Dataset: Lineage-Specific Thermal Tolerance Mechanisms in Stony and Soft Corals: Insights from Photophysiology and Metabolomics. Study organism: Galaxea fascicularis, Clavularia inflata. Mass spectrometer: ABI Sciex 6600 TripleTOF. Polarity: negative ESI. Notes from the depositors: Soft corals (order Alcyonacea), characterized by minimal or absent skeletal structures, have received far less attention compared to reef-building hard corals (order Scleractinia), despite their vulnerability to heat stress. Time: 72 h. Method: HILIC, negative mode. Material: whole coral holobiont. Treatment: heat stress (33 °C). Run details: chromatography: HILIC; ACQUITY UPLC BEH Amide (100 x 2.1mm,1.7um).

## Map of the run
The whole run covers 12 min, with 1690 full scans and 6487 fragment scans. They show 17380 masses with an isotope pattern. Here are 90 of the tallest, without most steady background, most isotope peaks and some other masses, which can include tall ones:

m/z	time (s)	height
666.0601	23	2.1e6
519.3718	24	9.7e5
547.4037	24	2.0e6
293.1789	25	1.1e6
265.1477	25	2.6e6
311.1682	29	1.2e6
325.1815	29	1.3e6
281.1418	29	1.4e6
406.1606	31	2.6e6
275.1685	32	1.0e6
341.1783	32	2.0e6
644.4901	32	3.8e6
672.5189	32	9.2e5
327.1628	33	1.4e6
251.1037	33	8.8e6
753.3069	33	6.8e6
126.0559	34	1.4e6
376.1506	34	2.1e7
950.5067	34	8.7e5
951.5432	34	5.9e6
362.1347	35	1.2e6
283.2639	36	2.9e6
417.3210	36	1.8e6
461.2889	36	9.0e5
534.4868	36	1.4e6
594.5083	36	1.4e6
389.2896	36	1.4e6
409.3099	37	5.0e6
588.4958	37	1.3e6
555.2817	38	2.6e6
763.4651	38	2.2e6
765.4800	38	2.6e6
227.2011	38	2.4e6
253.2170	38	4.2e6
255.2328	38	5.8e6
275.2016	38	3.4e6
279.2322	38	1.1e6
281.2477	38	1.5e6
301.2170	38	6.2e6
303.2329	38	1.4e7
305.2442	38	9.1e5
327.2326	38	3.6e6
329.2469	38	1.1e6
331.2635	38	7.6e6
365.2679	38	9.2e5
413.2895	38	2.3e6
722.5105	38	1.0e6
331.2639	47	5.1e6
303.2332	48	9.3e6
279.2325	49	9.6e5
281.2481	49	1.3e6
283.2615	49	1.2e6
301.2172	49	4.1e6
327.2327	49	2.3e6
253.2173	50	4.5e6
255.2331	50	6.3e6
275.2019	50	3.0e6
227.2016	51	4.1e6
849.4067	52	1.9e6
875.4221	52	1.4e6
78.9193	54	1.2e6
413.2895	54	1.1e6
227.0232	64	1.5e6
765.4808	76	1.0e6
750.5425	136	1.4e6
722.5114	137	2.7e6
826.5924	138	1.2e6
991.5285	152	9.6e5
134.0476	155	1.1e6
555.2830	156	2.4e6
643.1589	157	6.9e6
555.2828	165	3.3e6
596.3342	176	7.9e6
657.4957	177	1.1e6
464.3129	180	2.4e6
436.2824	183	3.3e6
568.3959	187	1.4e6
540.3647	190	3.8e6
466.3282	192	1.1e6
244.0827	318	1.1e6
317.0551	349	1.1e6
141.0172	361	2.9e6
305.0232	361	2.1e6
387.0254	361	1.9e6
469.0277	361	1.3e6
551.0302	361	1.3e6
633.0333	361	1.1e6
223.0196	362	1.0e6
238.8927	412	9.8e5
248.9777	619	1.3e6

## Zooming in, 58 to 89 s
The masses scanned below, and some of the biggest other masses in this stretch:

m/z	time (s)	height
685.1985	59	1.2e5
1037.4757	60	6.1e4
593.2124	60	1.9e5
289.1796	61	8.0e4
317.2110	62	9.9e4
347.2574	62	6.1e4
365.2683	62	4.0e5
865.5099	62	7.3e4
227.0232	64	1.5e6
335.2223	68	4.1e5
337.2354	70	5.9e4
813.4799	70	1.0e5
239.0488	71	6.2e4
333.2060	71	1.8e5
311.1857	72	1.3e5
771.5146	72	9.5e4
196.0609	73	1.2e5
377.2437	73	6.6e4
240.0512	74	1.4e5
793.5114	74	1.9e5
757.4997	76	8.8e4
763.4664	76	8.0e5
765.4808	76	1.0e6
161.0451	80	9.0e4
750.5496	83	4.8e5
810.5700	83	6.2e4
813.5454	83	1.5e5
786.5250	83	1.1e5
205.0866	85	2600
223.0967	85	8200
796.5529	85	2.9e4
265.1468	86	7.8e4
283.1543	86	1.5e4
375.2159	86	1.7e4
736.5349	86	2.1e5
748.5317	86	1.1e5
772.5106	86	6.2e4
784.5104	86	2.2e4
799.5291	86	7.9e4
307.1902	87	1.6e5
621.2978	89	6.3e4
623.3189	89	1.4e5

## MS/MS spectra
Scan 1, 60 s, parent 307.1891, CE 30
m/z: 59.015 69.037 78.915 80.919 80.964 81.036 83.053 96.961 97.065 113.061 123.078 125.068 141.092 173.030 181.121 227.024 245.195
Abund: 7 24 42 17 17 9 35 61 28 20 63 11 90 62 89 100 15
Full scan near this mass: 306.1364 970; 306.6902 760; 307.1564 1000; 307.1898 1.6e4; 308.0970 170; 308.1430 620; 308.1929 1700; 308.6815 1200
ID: Tentative composition C18H27O4-. A better scan would help confirm this. Some main peaks are unassigned, so the spectrum may be mixed.

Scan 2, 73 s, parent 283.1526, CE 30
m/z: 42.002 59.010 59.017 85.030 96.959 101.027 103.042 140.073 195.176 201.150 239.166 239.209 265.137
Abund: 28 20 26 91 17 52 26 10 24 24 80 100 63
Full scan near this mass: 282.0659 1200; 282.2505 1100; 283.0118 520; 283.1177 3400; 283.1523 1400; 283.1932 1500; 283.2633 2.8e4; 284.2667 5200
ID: The ion is C15H23O5-. A better scan would help confirm this. The spectrum may be mixed.

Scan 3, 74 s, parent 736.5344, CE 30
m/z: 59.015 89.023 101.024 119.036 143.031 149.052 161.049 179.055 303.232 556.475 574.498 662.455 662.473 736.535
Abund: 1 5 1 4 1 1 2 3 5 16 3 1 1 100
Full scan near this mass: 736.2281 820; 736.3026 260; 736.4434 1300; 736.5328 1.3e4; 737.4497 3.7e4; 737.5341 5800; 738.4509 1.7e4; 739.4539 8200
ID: Tentative composition C42H74NO9-. (p = 0.84).
Peak assignments: 59.015: C2H3O2- | 89.023: C3H5O3- | 101.024: C4H5O3- | 119.036: C4H7O4- | 179.055: C6H11O6- | 303.232: C20H31O2- | 556.475: C36H62NO3- loss of C6H12O6 | 736.535: C42H74NO9- precursor

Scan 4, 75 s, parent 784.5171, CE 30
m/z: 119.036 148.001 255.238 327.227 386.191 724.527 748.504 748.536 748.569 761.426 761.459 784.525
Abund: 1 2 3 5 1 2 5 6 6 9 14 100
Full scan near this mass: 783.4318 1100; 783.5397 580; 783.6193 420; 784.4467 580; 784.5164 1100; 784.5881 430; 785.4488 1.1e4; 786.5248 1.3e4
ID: Losses from the precursor: HCl to 748.536, 2 H2O to 748.504. The spectrum may be mixed.

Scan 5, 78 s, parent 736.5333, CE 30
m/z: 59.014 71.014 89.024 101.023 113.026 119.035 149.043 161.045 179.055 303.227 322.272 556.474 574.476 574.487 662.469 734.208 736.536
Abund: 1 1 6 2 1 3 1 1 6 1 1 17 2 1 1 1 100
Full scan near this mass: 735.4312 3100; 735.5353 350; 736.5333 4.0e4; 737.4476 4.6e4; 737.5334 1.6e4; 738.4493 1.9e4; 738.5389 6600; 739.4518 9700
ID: Tentative composition C42H74NO9-. (p = 0.84). Likely class: Sphingolipids.
Peak assignments: 59.014: C2H3O2- | 89.024: C3H5O3- | 101.023: C4H5O3- | 119.035: C4H7O4- | 161.045: C6H9O5- | 179.055: C6H11O6- | 556.474: C36H62NO3- loss of C6H12O6 | 574.487: C36H64NO4- loss of C6H10O5 | 662.469: C38H64NO8- loss of C4H10O | 736.536: C42H74NO9- precursor

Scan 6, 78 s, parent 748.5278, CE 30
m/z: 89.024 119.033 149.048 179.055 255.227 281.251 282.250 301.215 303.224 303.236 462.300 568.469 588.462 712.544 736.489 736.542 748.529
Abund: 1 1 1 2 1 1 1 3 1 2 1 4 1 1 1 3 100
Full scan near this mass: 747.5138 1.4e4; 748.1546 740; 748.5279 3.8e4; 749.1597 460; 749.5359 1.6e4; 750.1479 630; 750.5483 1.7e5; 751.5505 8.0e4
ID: Tentative composition C43H75NO7P-. (p = 0.51).
Peak assignments: 89.024: C3H5O3- | 281.251: C18H33O2- | 301.215: C20H29O2- | 462.300: C23H45NO6P- | 748.529: C43H75NO7P- precursor

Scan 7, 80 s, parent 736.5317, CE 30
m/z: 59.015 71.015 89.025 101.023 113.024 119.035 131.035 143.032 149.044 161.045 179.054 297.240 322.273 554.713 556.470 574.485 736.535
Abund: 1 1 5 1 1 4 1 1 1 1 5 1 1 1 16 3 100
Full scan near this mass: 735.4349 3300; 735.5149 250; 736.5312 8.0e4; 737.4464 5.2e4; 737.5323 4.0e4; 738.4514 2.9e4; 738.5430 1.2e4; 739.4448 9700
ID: Tentative composition C42H74NO9-. (p = 0.84). Likely class: Sphingolipids.
Peak assignments: 59.015: C2H3O2- | 71.015: C3H3O2- | 89.025: C3H5O3- | 113.024: C5H5O3- | 119.035: C4H7O4- | 131.035: C5H7O4- | 149.044: C5H9O5- | 161.045: C6H9O5- | 297.240: C18H33O3- | 322.273: C20H36NO2- | 556.470: C36H62NO3- loss of C6H12O6 | 574.485: C36H64NO4- loss of C6H10O5 | 736.535: C42H74NO9- precursor

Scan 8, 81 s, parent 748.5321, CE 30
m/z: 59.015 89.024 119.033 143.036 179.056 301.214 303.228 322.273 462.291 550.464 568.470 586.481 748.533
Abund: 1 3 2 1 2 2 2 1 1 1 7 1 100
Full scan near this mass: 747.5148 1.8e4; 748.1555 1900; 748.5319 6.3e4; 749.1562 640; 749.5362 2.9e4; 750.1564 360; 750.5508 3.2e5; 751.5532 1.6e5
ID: Tentative composition C43H74NO9-. (p = 0.58).
Peak assignments: 59.015: C2H3O2- | 89.024: C3H5O3- | 143.036: C6H7O4- | 179.056: C6H11O6- | 301.214: C20H29O2- | 322.273: C20H36NO2- | 462.291: C26H40NO6- | 568.470: C37H62NO3- loss of C6H12O6 | 586.481: C37H64NO4- loss of C6H10O5 | 748.533: C43H74NO9- precursor

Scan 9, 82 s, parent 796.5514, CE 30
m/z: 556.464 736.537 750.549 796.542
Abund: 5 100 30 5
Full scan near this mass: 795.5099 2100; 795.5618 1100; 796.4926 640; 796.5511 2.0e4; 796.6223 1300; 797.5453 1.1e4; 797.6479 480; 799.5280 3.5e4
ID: Appears at about the same time as scan 3, and together they fit one molecule, C42H75NO9, as [M-H]- there and [M+CH3COO]- here. Going by this scan only: Losses from the precursor: CH2O2 to 750.549, C2H4O2 to 736.537.

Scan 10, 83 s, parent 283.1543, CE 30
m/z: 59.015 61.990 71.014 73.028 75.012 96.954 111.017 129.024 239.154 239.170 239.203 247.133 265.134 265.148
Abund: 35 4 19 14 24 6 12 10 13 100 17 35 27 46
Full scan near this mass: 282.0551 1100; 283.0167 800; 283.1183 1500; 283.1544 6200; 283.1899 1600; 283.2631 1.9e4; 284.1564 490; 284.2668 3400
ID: The ion is C15H23O5-. A better scan would help confirm this. The spectrum may be mixed.

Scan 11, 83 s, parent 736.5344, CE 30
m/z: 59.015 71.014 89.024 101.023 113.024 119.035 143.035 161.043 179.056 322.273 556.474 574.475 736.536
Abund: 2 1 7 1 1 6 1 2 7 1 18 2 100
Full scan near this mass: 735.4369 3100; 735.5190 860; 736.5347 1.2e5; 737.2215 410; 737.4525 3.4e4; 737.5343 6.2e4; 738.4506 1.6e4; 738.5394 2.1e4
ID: Tentative composition C42H74NO9-. (p = 0.84). Likely class: Sphingolipids.
Peak assignments: 59.015: C2H3O2- | 71.014: C3H3O2- | 89.024: C3H5O3- | 101.023: C4H5O3- | 113.024: C5H5O3- | 119.035: C4H7O4- | 143.035: C6H7O4- | 179.056: C6H11O6- | 322.273: C20H36NO2- | 556.474: C36H62NO3- loss of C6H12O6 | 736.536: C42H74NO9- precursor

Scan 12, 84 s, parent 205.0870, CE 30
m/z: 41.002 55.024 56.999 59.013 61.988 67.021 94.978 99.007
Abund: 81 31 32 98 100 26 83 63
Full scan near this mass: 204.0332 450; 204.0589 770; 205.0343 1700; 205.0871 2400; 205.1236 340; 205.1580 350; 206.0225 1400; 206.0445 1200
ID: Tentative composition C12H13O3-. This ion alone may not settle the call. (p = 0.74) The spectrum may be mixed.
Peak assignments: 41.002: C2HO- loss of C10H12O2 | 56.999: C2HO2- loss of C10H12O | 59.013: C2H3O2- loss of C10H10O | 67.021: C4H3O- loss of C8H10O2 | 99.007: C4H3O3- loss of C8H10

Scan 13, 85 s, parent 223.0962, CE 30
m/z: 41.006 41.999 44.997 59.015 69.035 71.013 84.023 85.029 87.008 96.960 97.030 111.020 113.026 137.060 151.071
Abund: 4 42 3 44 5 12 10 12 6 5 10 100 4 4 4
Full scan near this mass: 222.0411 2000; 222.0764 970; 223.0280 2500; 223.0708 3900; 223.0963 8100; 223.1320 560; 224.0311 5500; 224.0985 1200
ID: The ion is C12H15O4-. A better scan would help confirm this. Some main peaks are unassigned, so the spectrum may be mixed.

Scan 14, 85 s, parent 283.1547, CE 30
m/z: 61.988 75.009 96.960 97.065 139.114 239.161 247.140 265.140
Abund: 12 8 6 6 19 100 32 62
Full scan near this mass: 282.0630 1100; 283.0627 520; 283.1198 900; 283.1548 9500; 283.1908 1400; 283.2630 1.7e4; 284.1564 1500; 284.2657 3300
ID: Tentative composition C15H23O5-. A better scan would help confirm this. The spectrum may be mixed.

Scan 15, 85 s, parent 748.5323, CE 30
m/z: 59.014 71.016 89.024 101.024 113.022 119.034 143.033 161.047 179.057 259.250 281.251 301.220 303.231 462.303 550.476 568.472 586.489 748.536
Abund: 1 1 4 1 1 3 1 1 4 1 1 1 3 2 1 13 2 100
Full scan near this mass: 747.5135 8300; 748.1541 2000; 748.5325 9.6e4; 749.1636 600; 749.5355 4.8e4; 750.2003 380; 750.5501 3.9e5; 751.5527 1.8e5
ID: Tentatively the lipid HexCer 37:5;O3 (C43H75NO9, [M-H]-). (p = 0.58).
Peak assignments: 59.014: C2H3O2- | 71.016: C3H3O2- | 89.024: C3H5O3- | 101.024: C4H5O3- | 113.022: C5H5O3- | 119.034: C4H7O4- | 179.057: C6H11O6- | 281.251: C18H33O2- | 301.220: C20H29O2- | 303.231: C20H31O2- | 462.303: C23H44NO8- | 568.472: C37H62NO3- loss of C6H12O6 | 586.489: C37H64NO4- loss of C6H10O5 | 748.536: C43H74NO9- precursor

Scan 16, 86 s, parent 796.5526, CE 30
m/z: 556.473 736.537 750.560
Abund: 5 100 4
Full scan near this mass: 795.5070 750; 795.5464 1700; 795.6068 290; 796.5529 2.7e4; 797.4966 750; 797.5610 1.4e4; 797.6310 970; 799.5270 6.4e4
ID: Comes out with scan 3, and together they fit one molecule, C42H75NO9, as [M-H]- there and [M+CH3COO]- here. The ion is then C44H78NO11-.
Peak assignments: 556.473: C36H62NO3- | 736.537: C42H74NO9- loss of C2H4O2

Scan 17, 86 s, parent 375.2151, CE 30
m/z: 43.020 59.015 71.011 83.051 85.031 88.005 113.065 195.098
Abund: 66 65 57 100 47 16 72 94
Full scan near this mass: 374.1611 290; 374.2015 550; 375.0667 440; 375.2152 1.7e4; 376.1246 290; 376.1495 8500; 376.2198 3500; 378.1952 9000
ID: Tentative composition C22H31O5-. (p = 0.68).
Peak assignments: 43.020: C2H3O- | 59.015: C2H3O2- | 83.051: C5H7O- | 85.031: C4H5O2-

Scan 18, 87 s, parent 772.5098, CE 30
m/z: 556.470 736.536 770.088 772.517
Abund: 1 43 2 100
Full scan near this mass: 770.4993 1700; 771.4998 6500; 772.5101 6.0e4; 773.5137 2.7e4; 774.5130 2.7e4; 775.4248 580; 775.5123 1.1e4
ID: This mass peaks at the same time as that of scan 3, and together they fit one molecule, C42H75NO9, as [M-H]- there and [M+Cl]- here. Probably HexCer 36:4;O3, C42H75NO9, as [M+Cl]-. This ion alone may not settle the call. (p = 0.72).
Peak assignments: 736.536: C42H74NO9- loss of HCl | 772.517: C42H75ClNO9- precursor

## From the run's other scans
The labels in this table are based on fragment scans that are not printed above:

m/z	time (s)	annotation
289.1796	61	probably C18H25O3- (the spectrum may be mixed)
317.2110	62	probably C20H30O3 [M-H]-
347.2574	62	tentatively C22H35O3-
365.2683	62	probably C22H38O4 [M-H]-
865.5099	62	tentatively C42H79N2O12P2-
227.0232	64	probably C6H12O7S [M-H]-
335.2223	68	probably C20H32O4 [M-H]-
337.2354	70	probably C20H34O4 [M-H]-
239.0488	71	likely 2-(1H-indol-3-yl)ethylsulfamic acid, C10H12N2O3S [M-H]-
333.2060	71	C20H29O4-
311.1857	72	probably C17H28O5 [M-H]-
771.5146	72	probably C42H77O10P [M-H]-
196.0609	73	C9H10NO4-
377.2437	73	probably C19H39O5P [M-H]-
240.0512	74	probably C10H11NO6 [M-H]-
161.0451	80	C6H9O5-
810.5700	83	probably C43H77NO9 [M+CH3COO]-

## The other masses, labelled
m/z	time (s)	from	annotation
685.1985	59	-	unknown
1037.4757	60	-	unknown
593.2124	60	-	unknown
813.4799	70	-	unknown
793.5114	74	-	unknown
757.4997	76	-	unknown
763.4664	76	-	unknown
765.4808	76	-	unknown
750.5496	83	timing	probably [M-H]- of the molecule that gives 810.5700 (C43H77NO9)
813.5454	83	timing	probably [M+NO3]- of the molecule that gives 810.5700 (C43H77NO9)
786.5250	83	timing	probably [M+Cl]- of the molecule that gives 810.5700 (C43H77NO9)
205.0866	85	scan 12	tentatively C12H13O3- (the spectrum may be mixed)
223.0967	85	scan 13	probably C12H15O4- (the spectrum may be mixed)
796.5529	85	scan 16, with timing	probably [M+CH3COO]- of the molecule that gives 772.5106 (likely HexCer 36:4;O3)
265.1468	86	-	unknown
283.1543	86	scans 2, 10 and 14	probably C15H23O5- (the spectrum may be mixed)
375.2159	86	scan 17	tentatively C22H31O5-
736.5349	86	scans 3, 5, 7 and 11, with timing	probably [M-H]- of the molecule that gives 772.5106 (likely HexCer 36:4;O3)
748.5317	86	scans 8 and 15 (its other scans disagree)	tentatively HexCer 37:5;O3, C43H75NO9 [M-H]-
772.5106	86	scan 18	likely HexCer 36:4;O3, C42H75NO9 [M+Cl]-
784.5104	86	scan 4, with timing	probably [M+Cl]- of the molecule that gives 748.5317 (tentatively HexCer 37:5;O3)
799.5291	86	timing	probably [M+NO3]- of the molecule that gives 772.5106 (likely HexCer 36:4;O3)
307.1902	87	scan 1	tentatively C18H27O4- (the spectrum may be mixed)
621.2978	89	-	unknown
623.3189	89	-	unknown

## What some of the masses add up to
- At 83 s, 4 masses probably come from one molecule, C43H77NO9: 810.5700 [M+CH3COO]-, 750.5496 [M-H]-, 786.5250 [M+Cl]- and 813.5454 [M+NO3]-.
- At 86 s, 4 masses probably come from one molecule, likely HexCer 36:4;O3 (C42H75NO9): 772.5106 [M+Cl]-, 736.5349 [M-H]-, 796.5529 [M+CH3COO]- and 799.5291 [M+NO3]-.
- At 86 s, 2 masses probably come from one molecule, tentatively HexCer 37:5;O3 (C43H75NO9): 748.5317 [M-H]- and 784.5104 [M+Cl]-.